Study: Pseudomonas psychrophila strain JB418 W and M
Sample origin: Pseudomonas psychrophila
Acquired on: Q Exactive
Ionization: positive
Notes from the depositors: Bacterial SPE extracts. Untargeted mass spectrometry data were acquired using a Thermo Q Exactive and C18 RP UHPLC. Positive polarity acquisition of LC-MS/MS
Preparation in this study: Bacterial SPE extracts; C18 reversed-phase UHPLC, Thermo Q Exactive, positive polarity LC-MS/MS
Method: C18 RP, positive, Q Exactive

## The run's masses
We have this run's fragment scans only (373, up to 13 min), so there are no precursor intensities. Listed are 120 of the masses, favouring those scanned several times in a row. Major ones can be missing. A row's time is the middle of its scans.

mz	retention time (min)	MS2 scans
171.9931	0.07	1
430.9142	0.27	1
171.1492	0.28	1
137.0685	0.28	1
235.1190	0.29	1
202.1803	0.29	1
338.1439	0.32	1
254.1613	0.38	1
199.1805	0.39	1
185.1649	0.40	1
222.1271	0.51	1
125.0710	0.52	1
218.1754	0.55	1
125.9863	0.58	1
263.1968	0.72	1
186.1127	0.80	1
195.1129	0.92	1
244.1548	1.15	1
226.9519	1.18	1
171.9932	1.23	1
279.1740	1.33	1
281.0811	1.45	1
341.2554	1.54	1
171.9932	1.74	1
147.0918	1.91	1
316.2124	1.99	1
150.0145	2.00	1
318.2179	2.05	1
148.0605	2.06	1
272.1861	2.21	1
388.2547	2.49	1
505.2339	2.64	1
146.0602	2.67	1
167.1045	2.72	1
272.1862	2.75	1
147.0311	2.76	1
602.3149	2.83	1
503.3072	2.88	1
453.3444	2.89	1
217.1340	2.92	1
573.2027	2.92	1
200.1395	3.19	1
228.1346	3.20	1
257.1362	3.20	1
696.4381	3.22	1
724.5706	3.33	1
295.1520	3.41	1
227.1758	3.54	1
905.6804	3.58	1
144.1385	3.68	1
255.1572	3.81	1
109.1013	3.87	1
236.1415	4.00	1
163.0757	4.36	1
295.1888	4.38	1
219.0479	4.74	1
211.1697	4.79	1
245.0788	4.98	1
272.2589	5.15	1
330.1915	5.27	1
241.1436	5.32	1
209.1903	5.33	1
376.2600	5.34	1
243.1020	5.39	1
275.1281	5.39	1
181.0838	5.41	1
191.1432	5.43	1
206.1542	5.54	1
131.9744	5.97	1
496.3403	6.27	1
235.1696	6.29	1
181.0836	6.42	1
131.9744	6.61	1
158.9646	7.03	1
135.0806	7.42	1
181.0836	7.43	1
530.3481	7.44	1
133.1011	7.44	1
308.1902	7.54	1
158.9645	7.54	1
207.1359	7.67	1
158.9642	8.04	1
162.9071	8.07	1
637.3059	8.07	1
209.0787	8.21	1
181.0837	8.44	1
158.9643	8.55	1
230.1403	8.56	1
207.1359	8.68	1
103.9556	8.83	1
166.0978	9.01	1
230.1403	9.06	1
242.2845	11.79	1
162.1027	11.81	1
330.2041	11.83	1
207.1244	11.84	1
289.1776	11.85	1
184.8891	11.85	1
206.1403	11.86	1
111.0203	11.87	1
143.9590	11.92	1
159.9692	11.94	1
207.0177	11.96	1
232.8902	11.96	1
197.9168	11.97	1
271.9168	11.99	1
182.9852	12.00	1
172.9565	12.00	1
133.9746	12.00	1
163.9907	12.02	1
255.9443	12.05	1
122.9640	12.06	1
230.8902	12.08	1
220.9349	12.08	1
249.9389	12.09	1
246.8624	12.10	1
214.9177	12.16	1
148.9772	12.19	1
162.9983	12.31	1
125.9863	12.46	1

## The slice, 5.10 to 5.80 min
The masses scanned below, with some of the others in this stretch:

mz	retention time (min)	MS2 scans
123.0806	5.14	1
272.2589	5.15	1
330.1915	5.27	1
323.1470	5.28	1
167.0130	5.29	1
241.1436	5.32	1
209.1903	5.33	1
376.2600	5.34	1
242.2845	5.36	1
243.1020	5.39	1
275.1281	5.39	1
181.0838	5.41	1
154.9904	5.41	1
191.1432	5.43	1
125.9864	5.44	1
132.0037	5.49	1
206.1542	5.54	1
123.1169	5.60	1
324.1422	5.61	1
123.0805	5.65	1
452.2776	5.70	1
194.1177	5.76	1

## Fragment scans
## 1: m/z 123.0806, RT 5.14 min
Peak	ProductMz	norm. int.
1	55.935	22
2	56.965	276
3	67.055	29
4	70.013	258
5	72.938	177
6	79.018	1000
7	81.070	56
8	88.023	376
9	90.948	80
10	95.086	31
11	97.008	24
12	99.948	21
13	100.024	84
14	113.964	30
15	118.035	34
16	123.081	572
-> Likely formula C8H10O ([M+H]+, ion C8H11O+).

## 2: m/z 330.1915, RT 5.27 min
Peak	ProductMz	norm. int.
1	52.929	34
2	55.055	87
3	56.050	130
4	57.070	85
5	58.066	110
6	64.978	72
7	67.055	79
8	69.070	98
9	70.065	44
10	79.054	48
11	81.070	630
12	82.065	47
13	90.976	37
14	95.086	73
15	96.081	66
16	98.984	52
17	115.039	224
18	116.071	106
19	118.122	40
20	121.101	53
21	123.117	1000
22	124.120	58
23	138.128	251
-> Likely formula C16H27NO6 ([M+H]+, ion C16H28NO6+). (p = 0.97).
Assigned peaks: 55.055 C4H7+; 56.050 C3H6N+; 57.070 C4H9+; 58.066 C3H8N+; 67.055 C5H7+; 69.070 C5H9+; 70.065 C4H8N+; 79.054 C6H7+; 81.070 C6H9+; 82.065 C5H8N+; 95.086 C7H11+; 96.081 C6H10N+; 115.039 C5H7O3+; 116.071 C5H10NO2+; 121.101 C9H13+; 123.117 C9H15+; 138.128 C9H16N+ loss of C7H12O6

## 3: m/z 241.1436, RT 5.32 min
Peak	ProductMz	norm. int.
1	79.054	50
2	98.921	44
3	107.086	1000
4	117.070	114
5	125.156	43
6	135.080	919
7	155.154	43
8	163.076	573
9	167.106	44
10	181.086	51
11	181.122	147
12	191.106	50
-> Likely formula C13H20O4 ([M+H]+, ion C13H21O4+). (p = 0.92).
Assigned peaks: 79.054 C6H7+ loss of C7H14O4; 107.086 C8H11+ loss of C5H10O4; 117.070 C9H9+; 135.080 C9H11O+ loss of C4H10O3; 163.076 C10H11O2+; 167.106 C10H15O2+ loss of C3H6O2; 181.086 C10H13O3+ loss of C3H8O; 181.122 C11H17O2+ loss of C2H4O2; 191.106 C12H15O2+

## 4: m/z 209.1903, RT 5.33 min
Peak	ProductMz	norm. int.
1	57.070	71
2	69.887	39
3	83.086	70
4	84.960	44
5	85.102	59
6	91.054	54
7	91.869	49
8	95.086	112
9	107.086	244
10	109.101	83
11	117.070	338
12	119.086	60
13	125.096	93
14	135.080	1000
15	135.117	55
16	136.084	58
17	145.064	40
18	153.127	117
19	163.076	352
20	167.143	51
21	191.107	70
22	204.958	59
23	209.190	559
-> Tentative composition C14H25O+. Some main peaks are unassigned, so the spectrum may be mixed.

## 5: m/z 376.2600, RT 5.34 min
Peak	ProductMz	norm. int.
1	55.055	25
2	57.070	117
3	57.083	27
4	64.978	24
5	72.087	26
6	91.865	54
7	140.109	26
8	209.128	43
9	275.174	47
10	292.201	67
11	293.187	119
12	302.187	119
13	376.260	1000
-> Likely CC(C)(C)C(=O)Nc1cc(NC(=O)C(C)(C)C)cc(NC(=O)C(C)(C)C)c1 (C21H33N3O3, [M+H]+). (p = 0.71).
Chance of each structure for C21H33N3O3 [M+H]+: 0.71 CC(C)(C)C(=O)Nc1cc(NC(=O)C(C)(C)C)cc(NC(=O)C(C)(C)C)c1; 0.29 not listed
Assigned peaks: 55.055 C4H7+; 57.070 C4H9+ (*C(C)(C)C); 209.128 C11H17N2O2+ loss of C10H17NO; 292.201 C16H26N3O2+ (*Nc1cc(NC(=O)C(C)(C)C)cc(NC(=O)C(C)(C)C)c1); 293.187 C16H25N2O3+ loss of C5H9N; 302.187 C17H24N3O2+ loss of C4H10O; 376.260 precursor

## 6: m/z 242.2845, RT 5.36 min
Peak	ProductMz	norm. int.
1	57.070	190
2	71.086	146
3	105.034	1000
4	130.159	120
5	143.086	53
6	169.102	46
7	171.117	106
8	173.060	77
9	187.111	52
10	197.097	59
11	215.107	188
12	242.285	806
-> Ion formula C16H36N+; adduct and structure open. Some main peaks are unassigned, so the spectrum may be mixed.

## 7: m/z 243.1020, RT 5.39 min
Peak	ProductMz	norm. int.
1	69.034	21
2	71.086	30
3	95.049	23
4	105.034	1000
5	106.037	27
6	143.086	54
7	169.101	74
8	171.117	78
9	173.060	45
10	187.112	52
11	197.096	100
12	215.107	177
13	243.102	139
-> Ion formula C15H15O3+; adduct and structure open. (p = 1.00).
Assigned peaks: 105.034 C7H5O+ loss of C8H10O2; 143.086 C11H11+ loss of C4H4O3; 169.101 C13H13+ loss of C2H2O3; 171.117 C13H15+ loss of C2O3; 173.060 C11H9O2+ loss of C4H6O; 187.112 C13H15O+ loss of C2O2; 197.096 C14H13O+ loss of CH2O2; 215.107 C14H15O2+ loss of CO; 243.102 precursor

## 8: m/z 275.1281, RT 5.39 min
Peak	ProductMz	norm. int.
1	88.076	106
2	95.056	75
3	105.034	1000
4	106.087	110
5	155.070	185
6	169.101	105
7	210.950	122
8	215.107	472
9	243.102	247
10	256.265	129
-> Likely formula C16H18O4 ([M+H]+, ion C16H19O4+). (p = 0.83).
Chance of each structure for C16H18O4 [M+H]+: 0.07 COC(=O)C1(CCC(=O)c2ccccc2)CCCC1=O; 0.04 COC(=O)C1(CC(=O)c2ccccc2)CCCCC1=O (in silico); 0.03 COC(=O)C1CCCCC1C(=O)C(=O)c1ccccc1; 0.86 not listed
Assigned peaks: 105.034 C7H5O+ loss of C9H14O3; 155.070 C8H11O3+ loss of C8H8O; 169.101 C13H13+ loss of C3H6O4; 215.107 C14H15O2+ loss of C2H4O2; 243.102 C15H15O3+ loss of CH4O

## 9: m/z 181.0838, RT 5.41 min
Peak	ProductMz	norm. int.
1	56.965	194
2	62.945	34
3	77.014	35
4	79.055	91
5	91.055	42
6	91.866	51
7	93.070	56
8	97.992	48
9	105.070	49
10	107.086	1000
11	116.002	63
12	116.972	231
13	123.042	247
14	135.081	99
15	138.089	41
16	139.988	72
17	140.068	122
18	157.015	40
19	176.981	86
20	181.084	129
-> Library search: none. No confident formula.

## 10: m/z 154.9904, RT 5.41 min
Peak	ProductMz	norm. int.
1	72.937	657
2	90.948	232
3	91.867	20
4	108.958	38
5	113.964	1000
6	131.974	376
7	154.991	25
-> Reads as inorganic or metal-containing ion. (p = 0.80)

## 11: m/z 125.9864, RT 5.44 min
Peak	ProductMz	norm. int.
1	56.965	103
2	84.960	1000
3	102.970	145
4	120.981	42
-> Reads as calcium adduct ion (CaC3H4NO2+). (p = 0.65)

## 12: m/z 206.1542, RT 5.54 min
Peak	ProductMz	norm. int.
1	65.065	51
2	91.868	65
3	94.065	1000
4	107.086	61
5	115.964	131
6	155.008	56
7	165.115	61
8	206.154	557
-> Likely formula C13H19NO ([M+H]+, ion C13H20NO+). (p = 0.91).
Assigned peaks: 94.065 C6H8N+ loss of C7H12O; 107.086 C8H11+ loss of C5H9NO; 206.154 precursor

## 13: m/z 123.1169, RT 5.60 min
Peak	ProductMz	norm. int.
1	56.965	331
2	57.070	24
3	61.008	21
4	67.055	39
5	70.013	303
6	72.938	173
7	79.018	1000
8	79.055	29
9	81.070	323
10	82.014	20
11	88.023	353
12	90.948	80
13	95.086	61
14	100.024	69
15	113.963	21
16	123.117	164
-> Ion formula C9H15+; adduct and structure open. Some main peaks are unassigned, so the spectrum may be mixed.

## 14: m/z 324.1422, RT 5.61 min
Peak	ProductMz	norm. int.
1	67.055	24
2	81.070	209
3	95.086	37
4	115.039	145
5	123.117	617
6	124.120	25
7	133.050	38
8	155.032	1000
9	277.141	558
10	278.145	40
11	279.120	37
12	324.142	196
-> Likely formula C14H23NO6 ([M+Na]+, ion C14H23NNaO6+). (p = 0.97). Class: Fatty Acyls.
Assigned peaks: 81.070 C6H9+; 115.039 C5H7O3+; 123.117 C9H15+; 155.032 C5H8NaO4+ loss of C9H15NO2; 324.142 precursor

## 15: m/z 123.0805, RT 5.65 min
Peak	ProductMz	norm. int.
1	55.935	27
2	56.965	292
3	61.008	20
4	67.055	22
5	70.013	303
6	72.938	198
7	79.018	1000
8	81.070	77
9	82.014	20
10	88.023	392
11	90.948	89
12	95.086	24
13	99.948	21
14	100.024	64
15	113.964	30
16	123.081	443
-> Likely formula C8H10O ([M+H]+, ion C8H11O+).

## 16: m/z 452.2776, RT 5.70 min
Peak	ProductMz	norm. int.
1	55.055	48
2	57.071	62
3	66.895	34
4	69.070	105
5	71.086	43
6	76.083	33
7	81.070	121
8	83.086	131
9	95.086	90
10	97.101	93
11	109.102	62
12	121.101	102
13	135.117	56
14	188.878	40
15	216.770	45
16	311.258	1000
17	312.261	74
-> LPE 16:1, C21H42NO7P, [M+H]+; lysophosphatidylethanolamine by its class-specific fragments. The chain is known only by its carbons and double bonds.
Assigned peaks: 55.055 C4H7+; 57.071 C4H9+; 69.070 C5H9+; 71.086 C5H11+; 81.070 C6H9+; 83.086 C6H11+; 95.086 C7H11+; 97.101 C7H13+; 109.102 C8H13+; 121.101 C9H13+; 135.117 C10H15+; 311.258 C19H35O3+ loss of C2H8NO4P

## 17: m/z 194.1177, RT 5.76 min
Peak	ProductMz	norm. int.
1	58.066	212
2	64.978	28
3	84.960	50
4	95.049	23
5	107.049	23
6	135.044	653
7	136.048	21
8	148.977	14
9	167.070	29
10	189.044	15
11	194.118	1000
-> Tentatively (4-carboxyphenyl)methyl-trimethylazanium, C[N+](C)(C)Cc1ccc(C(=O)O)cc1 (C11H16NO2, [M]+). (p = 0.57).
Chance of each structure for C11H16NO2 [M]+: 0.57 (4-carboxyphenyl)methyl-trimethylazanium, C[N+](C)(C)Cc1ccc(C(=O)O)cc1; 0.06 (3-carboxyphenyl)methyl-trimethylazanium, C[N+](C)(C)Cc1cccc(C(=O)O)c1; 0.37 not listed
Assigned peaks: 58.066 C3H8N+ loss of C8H8O2; 135.044 C8H7O2+ loss of C3H9N; 194.118 precursor

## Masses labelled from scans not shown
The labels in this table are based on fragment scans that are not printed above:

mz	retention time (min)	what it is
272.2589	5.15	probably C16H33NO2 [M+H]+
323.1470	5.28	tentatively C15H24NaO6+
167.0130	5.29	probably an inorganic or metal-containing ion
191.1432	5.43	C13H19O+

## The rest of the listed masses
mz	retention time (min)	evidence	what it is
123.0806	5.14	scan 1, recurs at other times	probably C8H10O [M+H]+ (perhaps background, or a peak's tail)
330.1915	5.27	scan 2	probably C16H27NO6 [M+H]+
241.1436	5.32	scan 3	probably C13H20O4 [M+H]+
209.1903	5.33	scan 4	tentatively C14H25O+ (the spectrum may be mixed)
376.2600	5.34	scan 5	likely CC(C)(C)C(=O)Nc1cc(NC(=O)C(C)(C)C)cc(NC(=O)C(C)(C)C)c1, C21H33N3O3 [M+H]+, usually a lab contaminant
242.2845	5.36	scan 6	probably C16H36N+ (the spectrum may be mixed)
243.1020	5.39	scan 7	C15H15O3+
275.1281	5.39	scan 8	probably C16H18O4 [M+H]+
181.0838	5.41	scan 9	unknown
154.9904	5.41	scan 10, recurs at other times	probably an inorganic or metal-containing ion (perhaps background, or a peak's tail)
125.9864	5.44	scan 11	probably a calcium adduct ion
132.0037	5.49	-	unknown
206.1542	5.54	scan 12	probably C13H19NO [M+H]+
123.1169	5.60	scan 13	probably C9H15+ (the spectrum may be mixed)
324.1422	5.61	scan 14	probably C14H23NO6 [M+Na]+
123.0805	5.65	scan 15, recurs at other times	probably C8H10O [M+H]+ (perhaps background, or a peak's tail)
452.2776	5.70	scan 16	LPE 16:1, C21H42NO7P [M+H]+
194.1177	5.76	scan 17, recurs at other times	tentatively (4-carboxyphenyl)methyl-trimethylazanium, C11H16NO2 [M]+, usually a lab contaminant (perhaps background, or a peak's tail)